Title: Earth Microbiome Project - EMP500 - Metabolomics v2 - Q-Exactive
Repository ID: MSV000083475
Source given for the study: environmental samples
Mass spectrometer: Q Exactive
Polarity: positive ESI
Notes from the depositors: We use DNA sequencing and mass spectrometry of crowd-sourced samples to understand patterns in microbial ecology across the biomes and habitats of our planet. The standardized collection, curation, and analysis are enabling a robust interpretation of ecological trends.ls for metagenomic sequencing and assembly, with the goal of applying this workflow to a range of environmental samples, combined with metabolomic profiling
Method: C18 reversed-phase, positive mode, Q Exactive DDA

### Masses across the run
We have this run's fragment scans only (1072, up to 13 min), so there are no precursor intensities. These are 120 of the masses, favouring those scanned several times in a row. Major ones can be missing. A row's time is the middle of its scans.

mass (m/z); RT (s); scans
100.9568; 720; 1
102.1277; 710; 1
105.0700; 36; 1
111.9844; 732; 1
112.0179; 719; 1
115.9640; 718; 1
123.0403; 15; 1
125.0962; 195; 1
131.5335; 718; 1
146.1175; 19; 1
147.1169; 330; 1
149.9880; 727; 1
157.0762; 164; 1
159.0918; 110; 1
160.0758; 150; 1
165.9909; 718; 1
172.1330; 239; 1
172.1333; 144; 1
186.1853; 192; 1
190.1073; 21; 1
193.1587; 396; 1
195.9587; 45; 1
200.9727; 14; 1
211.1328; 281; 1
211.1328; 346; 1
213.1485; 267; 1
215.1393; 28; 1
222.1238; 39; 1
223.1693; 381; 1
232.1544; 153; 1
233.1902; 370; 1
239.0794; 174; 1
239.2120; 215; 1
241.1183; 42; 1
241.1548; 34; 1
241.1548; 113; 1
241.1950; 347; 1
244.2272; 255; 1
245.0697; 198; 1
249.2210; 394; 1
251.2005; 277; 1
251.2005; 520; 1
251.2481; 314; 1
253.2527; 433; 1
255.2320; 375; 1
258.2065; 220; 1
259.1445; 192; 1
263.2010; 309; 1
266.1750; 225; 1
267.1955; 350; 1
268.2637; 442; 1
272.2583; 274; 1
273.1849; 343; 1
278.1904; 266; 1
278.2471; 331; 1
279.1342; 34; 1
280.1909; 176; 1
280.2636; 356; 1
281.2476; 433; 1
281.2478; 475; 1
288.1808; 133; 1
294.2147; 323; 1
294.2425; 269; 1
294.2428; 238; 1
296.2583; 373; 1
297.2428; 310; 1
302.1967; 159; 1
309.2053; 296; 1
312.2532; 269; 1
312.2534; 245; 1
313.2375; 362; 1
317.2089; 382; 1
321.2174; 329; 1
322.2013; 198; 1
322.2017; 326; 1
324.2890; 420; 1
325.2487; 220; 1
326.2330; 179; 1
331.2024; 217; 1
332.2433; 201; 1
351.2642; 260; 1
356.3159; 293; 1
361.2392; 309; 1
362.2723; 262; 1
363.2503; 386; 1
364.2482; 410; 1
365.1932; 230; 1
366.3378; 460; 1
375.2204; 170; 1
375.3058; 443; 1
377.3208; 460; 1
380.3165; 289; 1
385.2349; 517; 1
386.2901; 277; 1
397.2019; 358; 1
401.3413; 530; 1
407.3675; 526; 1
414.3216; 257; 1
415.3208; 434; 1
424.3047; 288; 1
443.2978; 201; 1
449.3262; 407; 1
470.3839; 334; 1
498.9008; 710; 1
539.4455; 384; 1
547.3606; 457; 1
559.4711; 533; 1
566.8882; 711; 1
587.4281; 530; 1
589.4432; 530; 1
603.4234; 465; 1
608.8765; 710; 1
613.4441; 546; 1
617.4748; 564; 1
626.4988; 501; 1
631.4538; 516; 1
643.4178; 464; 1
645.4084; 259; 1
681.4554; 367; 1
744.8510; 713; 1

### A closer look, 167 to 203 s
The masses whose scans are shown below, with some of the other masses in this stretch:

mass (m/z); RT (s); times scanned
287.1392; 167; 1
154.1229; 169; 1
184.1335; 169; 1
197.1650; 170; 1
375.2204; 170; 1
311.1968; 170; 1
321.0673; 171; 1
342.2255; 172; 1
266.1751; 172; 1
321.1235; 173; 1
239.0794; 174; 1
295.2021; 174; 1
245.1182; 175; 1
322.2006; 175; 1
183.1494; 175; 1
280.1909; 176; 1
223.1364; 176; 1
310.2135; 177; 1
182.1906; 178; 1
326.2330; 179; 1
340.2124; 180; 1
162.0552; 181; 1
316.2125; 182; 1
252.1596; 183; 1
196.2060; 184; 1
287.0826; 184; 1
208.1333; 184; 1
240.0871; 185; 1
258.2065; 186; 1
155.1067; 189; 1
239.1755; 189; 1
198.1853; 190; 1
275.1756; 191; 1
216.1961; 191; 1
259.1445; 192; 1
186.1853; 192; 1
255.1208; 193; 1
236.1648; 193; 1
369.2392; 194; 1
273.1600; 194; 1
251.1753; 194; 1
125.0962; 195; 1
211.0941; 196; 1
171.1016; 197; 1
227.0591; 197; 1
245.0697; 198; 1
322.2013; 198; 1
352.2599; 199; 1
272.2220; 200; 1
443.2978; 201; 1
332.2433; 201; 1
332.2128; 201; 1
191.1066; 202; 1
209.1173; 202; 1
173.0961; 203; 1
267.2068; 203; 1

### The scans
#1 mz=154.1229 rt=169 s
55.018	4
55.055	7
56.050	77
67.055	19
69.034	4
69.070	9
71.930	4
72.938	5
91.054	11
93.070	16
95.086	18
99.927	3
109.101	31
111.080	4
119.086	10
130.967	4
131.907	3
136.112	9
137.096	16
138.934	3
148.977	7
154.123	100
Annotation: Composition C9H16NO+; not identified further.
Candidates for C9H17NO2 [M+H-H2O]+, with the chance of each:
gabapentin, NCC1(CC(=O)O)CCCCC1 (0.10)
9-iminononanoic acid, N=CCCCCCCCC(=O)O (0.04)
none of these (0.86)
Fragment ions:
55.018 C3H3O+ (loss of C6H13N)
55.055 C4H7+ (loss of C5H9NO)
56.050 C3H6N+ (loss of C6H10O)
67.055 C5H7+ (loss of C4H9NO)
69.034 C4H5O+ (loss of C5H11N)
69.070 C5H9+ (loss of C4H7NO)
91.054 C7H7+
93.070 C7H9+ (loss of C2H7NO)
95.086 C7H11+ (loss of C2H5NO)
109.101 C8H13+ (loss of CH3NO)
111.080 C7H11O+ (loss of C2H5N)
119.086 C9H11+ (loss of H2O + NH3)
136.112 C9H14N+ (loss of H2O)
137.096 C9H13O+ (loss of NH3)
154.123 C9H16NO+ precursor

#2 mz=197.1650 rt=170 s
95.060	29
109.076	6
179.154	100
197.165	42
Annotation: Composition C11H21N2O+; not identified further.
Fragment ions:
95.060 C5H7N2+
109.076 C6H9N2+ (loss of C5H12O)
179.154 C11H19N2+ (loss of H2O)
197.165 C11H21N2O+ precursor

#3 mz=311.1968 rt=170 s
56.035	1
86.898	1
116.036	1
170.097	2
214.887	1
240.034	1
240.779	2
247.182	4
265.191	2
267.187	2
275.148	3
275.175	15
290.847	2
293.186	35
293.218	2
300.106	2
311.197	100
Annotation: Composition C16H27N2O4+; not identified further.
Fragment ions:
170.097 C12H12N+
265.191 C15H25N2O2+ (loss of CH2O2)
275.175 C16H23N2O2+ (loss of 2 H2O)
293.186 C16H25N2O3+ (loss of H2O)
311.197 C16H27N2O4+ precursor

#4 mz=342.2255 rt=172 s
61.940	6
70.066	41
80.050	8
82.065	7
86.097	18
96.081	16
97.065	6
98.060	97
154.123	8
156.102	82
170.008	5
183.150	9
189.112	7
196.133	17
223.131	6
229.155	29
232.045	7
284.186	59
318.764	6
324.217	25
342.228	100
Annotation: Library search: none. Ranked ion formulas (unconfirmed): C16H33NNaO5+ 0.27. Fragments with one fitting formula: 98.060 C5H8NO+, 97.065 C6H9O+, 96.081 C6H10N+, 86.097 C5H12N+, 82.065 C5H8N+, 80.050 C5H6N+, 70.066 C4H8N+.

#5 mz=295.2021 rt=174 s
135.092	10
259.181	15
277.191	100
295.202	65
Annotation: Ion formula probably C16H27N2O3+.
Fragment ions:
135.092 C8H11N2+
259.181 C16H23N2O+ (loss of 2 H2O)
277.191 C16H25N2O2+ (loss of H2O)
295.202 C16H27N2O3+ precursor

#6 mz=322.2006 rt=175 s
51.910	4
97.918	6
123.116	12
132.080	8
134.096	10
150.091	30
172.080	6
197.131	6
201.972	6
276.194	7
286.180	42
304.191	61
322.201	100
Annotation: Ion formula probably C18H28NO4+.
Fragment ions:
123.116 C9H15+
132.080 C9H10N+
134.096 C9H12N+
150.091 C9H12NO+
286.180 C18H24NO2+ (loss of 2 H2O)
304.191 C18H26NO3+ (loss of H2O)
322.201 C18H28NO4+ precursor

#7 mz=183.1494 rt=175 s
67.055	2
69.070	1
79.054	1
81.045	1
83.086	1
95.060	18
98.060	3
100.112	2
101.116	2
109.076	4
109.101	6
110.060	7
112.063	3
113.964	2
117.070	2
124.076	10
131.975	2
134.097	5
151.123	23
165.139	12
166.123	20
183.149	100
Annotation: Composition C10H19N2O+; not identified further.
Fragment ions:
67.055 C5H7+
69.070 C5H9+
79.054 C6H7+
81.045 C4H5N2+
83.086 C6H11+
95.060 C5H7N2+ (loss of C5H12O)
98.060 C5H8NO+ (loss of C5H11N)
100.112 C6H14N+ (loss of C4H5NO)
109.076 C6H9N2+ (loss of C4H10O)
109.101 C8H13+ (loss of C2H6N2O)
110.060 C6H8NO+ (loss of C4H11N)
124.076 C7H10NO+ (loss of C3H9N)
134.097 C9H12N+
151.123 C9H15N2+ (loss of CH4O)
165.139 C10H17N2+ (loss of H2O)
166.123 C10H16NO+ (loss of NH3)
183.149 C10H19N2O+ precursor

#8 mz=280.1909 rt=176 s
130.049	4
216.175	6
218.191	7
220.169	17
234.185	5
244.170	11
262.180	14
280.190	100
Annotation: Likely formula C16H25NO3 ([M+H]+, ion C16H26NO3+).
Candidates for C16H25NO3 [M+H]+, with the chance of each:
11-(5-formyl-1H-pyrrol-2-yl)undecanoic acid, O=Cc1ccc(CCCCCCCCCCC(=O)O)[nH]1 (0.41)
none of these (0.59)
Fragment ions:
130.049 C5H8NO3+
216.175 C15H22N+ (loss of CH2O2 + H2O)
218.191 C15H24N+ (loss of CH2O3)
220.169 C14H22NO+ (loss of C2H4O2)
234.185 C15H24NO+ (loss of CH2O2)
244.170 C16H22NO+ (loss of 2 H2O)
262.180 C16H24NO2+ (loss of H2O)
280.190 C16H26NO3+ precursor

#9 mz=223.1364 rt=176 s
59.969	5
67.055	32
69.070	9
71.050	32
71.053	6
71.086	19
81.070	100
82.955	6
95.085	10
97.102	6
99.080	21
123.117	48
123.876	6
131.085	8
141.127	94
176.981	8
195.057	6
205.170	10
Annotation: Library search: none. Ranked ion formulas (unconfirmed): C10H23O3S+ 0.79. Top candidate: [M+H]+ of C10H22O3S. Assuming C10H23O3S+: assigned ions: 141.127 C9H17O+, 123.117 C9H15+, 99.080 C6H11O+, 97.102 C7H13+, 95.085 C7H11+, 81.070 C6H9+, 71.086 C5H11+, 71.050 C4H7O+, 69.070 C5H9+, 67.055 C5H7+.

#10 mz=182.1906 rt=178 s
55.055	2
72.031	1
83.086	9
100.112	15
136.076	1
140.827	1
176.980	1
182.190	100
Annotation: Composition C12H24N+; not identified further.
Fragment ions:
55.055 C4H7+
83.086 C6H11+ (loss of C6H13N)
100.112 C6H14N+ (loss of C6H10)
182.190 C12H24N+ precursor

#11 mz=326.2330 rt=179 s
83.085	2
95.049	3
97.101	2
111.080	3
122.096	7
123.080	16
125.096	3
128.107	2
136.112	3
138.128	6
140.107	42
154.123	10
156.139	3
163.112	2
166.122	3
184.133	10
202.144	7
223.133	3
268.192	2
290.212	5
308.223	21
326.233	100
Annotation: Composition C18H32NO4+; not identified further.
Fragment ions:
83.085 C6H11+
95.049 C6H7O+
97.101 C7H13+
111.080 C7H11O+
122.096 C8H12N+
123.080 C8H11O+
125.096 C8H13O+
128.107 C7H14NO+
136.112 C9H14N+
138.128 C9H16N+
140.107 C8H14NO+
154.123 C9H16NO+
156.139 C9H18NO+
163.112 C11H15O+
166.122 C10H16NO+
184.133 C10H18NO2+
202.144 C10H20NO3+
223.133 C13H19O3+
268.192 C15H26NO3+ (loss of C3H6O)
290.212 C18H28NO2+ (loss of 2 H2O)
308.223 C18H30NO3+ (loss of H2O)
326.233 C18H32NO4+ precursor

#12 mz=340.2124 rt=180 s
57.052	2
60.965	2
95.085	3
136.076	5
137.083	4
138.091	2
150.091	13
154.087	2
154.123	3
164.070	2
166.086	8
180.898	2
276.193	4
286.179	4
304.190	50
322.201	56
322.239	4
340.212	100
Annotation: Likely formula C18H29NO5 ([M+H]+, ion C18H30NO5+).
Fragment ions:
95.085 C7H11+
136.076 C8H10NO+
150.091 C9H12NO+
154.123 C9H16NO+
164.070 C9H10NO2+
166.086 C9H12NO2+
286.179 C18H24NO2+ (loss of 3 H2O)
304.190 C18H26NO3+ (loss of 2 H2O)
322.201 C18H28NO4+ (loss of H2O)
340.212 C18H30NO5+ precursor

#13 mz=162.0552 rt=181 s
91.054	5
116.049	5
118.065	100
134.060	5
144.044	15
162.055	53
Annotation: Neutral formula C9H7NO2 ([M+H]+); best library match Indole-3-carboxylic acid, SMILES O=C(O)c1c[nH]c2ccccc12.
Fragment ions:
91.054 C7H7+ (loss of C2HNO2)
116.049 C8H6N+ (loss of CH2O2)
118.065 C8H8N+ (loss of CO2)
134.060 C8H8NO+ (loss of CO)
144.044 C9H6NO+ (loss of H2O)
162.055 C9H8NO2+ precursor

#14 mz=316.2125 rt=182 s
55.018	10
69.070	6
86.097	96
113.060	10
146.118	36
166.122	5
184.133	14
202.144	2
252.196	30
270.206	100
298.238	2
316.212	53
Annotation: Likely formula C16H29NO5 ([M+H]+, ion C16H30NO5+).
Candidates for C16H29NO5 [M+H]+, with the chance of each:
CC(C)CC(NC(=O)CCCCCCCCC(=O)O)C(=O)O (in silico) (0.09)
CCC(C)C(NC(=O)CCCCCCCCC(=O)O)C(=O)O (in silico) (0.05)
CCCCCCCC(=O)N(C(=O)CO)C(C(=O)O)C(C)CC (in silico) (0.03)
none of these (0.83)
Fragment ions:
55.018 C3H3O+
69.070 C5H9+
86.097 C5H12N+
113.060 C6H9O2+
146.118 C7H16NO2+
166.122 C10H16NO+
184.133 C10H18NO2+
252.196 C15H26NO2+ (loss of CH2O2 + H2O)
270.206 C15H28NO3+ (loss of CH2O2)
316.212 C16H30NO5+ precursor

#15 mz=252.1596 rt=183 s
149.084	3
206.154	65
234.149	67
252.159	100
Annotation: Likely formula C14H21NO3 ([M+H]+, ion C14H22NO3+).
Candidates for C14H21NO3 [M+H]+, with the chance of each:
CC(C)CC(NCCc1ccc(O)cc1)C(=O)O (0.10)
8-(5-hydroxy-6-methyl-2-pyridinyl)octanoic acid, Cc1nc(CCCCCCCC(=O)O)ccc1O (0.06)
2-[(2-hydroxy-2-phenylethyl)amino]-4-methylpentanoic acid, CC(C)CC(NCC(O)c1ccccc1)C(=O)O (0.05)
none of these (0.79)
Fragment ions:
206.154 C13H20NO+ (loss of CH2O2)
234.149 C14H20NO2+ (loss of H2O)
252.159 C14H22NO3+ precursor

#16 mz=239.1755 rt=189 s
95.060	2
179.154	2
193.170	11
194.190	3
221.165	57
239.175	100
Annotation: Likely formula C13H22N2O2 ([M+H]+, ion C13H23N2O2+).
Candidates for C13H22N2O2 [M+H]+, with the chance of each:
10-(1H-imidazol-5-yl)decanoic acid, O=C(O)CCCCCCCCCc1cnc[nH]1 (0.46)
none of these (0.54)
Fragment ions:
193.170 C12H21N2+ (loss of CH2O2)
221.165 C13H21N2O+ (loss of H2O)
239.175 C13H23N2O2+ precursor

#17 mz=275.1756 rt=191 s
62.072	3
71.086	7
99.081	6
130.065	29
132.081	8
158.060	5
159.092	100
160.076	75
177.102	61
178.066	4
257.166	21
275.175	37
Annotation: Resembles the [M+H]+ spectrum of C9:0 Serotonin (CCCCCCCCC(=O)NCCc1c[nH]c2ccc(O)cc12, m/z 317.2224); the precursor differs by -C3H6. (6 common, 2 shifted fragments) Formula C16H22N2O2, [M+H]+. Most simply C3H6 fewer (shorter chain), position undetermined.
Fragment ions:
71.086 C5H11+
99.081 C6H11O+
130.065 C9H8N+
132.081 C9H10N+
159.092 C10H11N2+
160.076 C10H10NO+
177.102 C10H13N2O+ (loss of C6H10O)
257.166 C16H21N2O+ (loss of H2O)
275.175 C16H23N2O2+ precursor

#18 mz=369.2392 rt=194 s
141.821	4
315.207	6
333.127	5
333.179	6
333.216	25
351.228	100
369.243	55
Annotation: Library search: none. Ranked ion formulas (unconfirmed): C19H33N2O5+ 0.16. Mass differences fit H2O to 351.228.

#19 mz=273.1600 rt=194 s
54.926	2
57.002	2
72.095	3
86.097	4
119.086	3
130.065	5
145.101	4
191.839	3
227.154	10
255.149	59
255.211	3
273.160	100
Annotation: Likely formula C16H20N2O2 ([M+H]+, ion C16H21N2O2+). Likely class: Indoles and derivatives.
Candidates for C16H20N2O2 [M+H]+, with the chance of each:
N-[2-(1H-indol-3-yl)ethyl]-5-oxohexanamide, CC(=O)CCCC(=O)NCCc1c[nH]c2ccccc12 (0.25)
none of these (0.75)
Fragment ions:
86.097 C5H12N+
119.086 C9H11+
130.065 C9H8N+
145.101 C11H13+
227.154 C15H19N2+ (loss of CH2O2)
255.149 C16H19N2O+ (loss of H2O)
273.160 C16H21N2O2+ precursor

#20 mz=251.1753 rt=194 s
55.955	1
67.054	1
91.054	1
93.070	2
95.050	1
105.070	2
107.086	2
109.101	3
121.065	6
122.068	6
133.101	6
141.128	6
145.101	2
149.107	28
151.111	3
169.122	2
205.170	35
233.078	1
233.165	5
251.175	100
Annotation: Likely formula C14H22N2O2 ([M+H]+, ion C14H23N2O2+).
Fragment ions:
93.070 C7H9+
105.070 C8H9+
107.086 C8H11+
109.101 C8H13+
121.065 C8H9O+
133.101 C10H13+
141.128 C9H17O+
145.101 C11H13+
149.107 C9H13N2+
169.122 C10H17O2+ (loss of C4H6N2)
205.170 C13H21N2+ (loss of CH2O2)
233.165 C14H21N2O+ (loss of H2O)
251.175 C14H23N2O2+ precursor

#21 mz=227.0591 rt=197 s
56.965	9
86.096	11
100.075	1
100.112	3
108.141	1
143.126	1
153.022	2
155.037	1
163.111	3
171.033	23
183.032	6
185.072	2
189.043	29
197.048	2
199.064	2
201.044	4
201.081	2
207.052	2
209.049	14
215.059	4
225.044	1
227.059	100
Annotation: Likely metal adduct ion.

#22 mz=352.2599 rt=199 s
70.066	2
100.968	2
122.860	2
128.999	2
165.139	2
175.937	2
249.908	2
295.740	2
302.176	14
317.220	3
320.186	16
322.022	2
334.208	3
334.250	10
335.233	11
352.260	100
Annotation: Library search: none. No confident formula. Mass differences fit NH3 to 335.233, H2O to 334.250. Fragments with one fitting formula: 165.139 C10H17N2+, 70.066 C4H8N+.

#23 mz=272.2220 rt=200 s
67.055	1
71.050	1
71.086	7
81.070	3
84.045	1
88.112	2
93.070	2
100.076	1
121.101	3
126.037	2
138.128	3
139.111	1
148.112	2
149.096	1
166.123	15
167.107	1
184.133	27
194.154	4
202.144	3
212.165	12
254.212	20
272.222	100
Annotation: Composition C15H30NO3+; not identified further.
Fragment ions:
67.055 C5H7+
71.086 C5H11+
81.070 C6H9+
84.045 C4H6NO+
88.112 C5H14N+
93.070 C7H9+
100.076 C5H10NO+
138.128 C9H16N+
148.112 C10H14N+
149.096 C10H13O+
184.133 C10H18NO2+ (loss of C5H12O)
194.154 C12H20NO+
202.144 C10H20NO3+ (loss of C5H10)
212.165 C12H22NO2+ (loss of C3H8O)
254.212 C15H28NO2+ (loss of H2O)
272.222 C15H30NO3+ precursor

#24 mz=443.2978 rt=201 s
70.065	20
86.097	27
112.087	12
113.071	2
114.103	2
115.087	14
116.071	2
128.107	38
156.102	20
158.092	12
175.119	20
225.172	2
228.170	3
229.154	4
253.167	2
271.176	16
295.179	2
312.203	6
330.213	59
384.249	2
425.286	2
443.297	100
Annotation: Likely formula C20H38N6O5 ([M+H]+, ion C20H39N6O5+).
Fragment ions:
70.065 C4H8N+
86.097 C5H12N+
112.087 C5H10N3+
113.071 C5H9N2O+
115.087 C5H11N2O+
128.107 C7H14NO+
156.102 C8H14NO2+
158.092 C6H12N3O2+
175.119 C6H15N4O2+
228.170 C11H22N3O2+
229.154 C11H21N2O3+
271.176 C12H23N4O3+
312.203 C14H26N5O3+
330.213 C14H28N5O4+
384.249 C19H34N3O5+ (loss of CH5N3)
443.297 C20H39N6O5+ precursor

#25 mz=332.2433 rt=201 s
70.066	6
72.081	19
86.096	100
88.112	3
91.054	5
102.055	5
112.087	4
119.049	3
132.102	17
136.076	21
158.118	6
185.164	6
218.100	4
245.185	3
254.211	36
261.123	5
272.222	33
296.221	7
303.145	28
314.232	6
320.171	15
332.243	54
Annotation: Likely formula C17H33NO5 ([M+H]+, ion C17H34NO5+).
Fragment ions:
70.066 C4H8N+
72.081 C4H10N+
86.096 C5H12N+
91.054 C7H7+
102.055 C4H8NO2+
132.102 C6H14NO2+
136.076 C8H10NO+
158.118 C8H16NO2+
254.211 C15H28NO2+ (loss of C2H6O3)
272.222 C15H30NO3+ (loss of C2H4O2)
296.221 C17H30NO3+ (loss of 2 H2O)
314.232 C17H32NO4+ (loss of H2O)
332.243 C17H34NO5+ precursor

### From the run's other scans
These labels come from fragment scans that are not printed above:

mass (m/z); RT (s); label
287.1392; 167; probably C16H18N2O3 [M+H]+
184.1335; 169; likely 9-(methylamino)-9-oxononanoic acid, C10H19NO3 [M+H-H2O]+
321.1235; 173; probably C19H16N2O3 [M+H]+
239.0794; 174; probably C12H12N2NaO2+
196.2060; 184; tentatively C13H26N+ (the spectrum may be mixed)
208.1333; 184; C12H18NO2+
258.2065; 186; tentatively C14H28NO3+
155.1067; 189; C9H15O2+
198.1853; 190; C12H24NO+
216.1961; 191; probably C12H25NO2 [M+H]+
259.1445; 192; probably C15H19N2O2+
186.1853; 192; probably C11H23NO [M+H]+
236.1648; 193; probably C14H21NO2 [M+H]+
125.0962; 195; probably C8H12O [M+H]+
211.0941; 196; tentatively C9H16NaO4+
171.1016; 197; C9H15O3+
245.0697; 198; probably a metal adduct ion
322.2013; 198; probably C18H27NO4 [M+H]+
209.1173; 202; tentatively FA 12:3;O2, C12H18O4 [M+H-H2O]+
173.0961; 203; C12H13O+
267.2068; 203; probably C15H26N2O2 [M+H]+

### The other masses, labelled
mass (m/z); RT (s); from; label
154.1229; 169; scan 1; C9H16NO+
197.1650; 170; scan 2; C11H21N2O+
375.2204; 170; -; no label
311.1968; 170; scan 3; C16H27N2O4+
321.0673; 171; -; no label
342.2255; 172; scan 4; no label
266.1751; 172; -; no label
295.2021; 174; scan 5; tentatively C16H27N2O3+
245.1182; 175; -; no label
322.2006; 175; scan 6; tentatively C18H28NO4+
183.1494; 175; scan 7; C10H19N2O+
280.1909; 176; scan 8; probably C16H25NO3 [M+H]+
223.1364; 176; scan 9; no label
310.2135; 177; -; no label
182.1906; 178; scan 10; C12H24N+
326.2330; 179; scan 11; C18H32NO4+
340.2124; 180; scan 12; probably C18H29NO5 [M+H]+
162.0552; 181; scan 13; putatively Indole-3-carboxylic acid, C9H7NO2 [M+H]+
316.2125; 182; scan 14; probably C16H29NO5 [M+H]+
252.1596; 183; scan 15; probably C14H21NO3 [M+H]+
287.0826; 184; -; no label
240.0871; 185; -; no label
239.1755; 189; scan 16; probably C13H22N2O2 [M+H]+
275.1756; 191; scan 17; probably C16H22N2O2 [M+H]+
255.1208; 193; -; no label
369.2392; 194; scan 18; no label
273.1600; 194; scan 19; probably C16H20N2O2 [M+H]+
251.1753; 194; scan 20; probably C14H22N2O2 [M+H]+
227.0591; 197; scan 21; probably a metal adduct ion
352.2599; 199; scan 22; no label
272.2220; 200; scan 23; C15H30NO3+
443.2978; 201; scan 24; probably C20H38N6O5 [M+H]+
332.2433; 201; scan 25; probably C17H33NO5 [M+H]+
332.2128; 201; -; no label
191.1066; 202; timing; probably [M+H-2H2O]+ of the molecule that gives 209.1173 (tentatively FA 12:3;O2)

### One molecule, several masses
- At 202 s, 2 masses probably come from one molecule, tentatively FA 12:3;O2 (C12H18O4): 209.1173 [M+H-H2O]+ and 191.1066 [M+H-2H2O]+.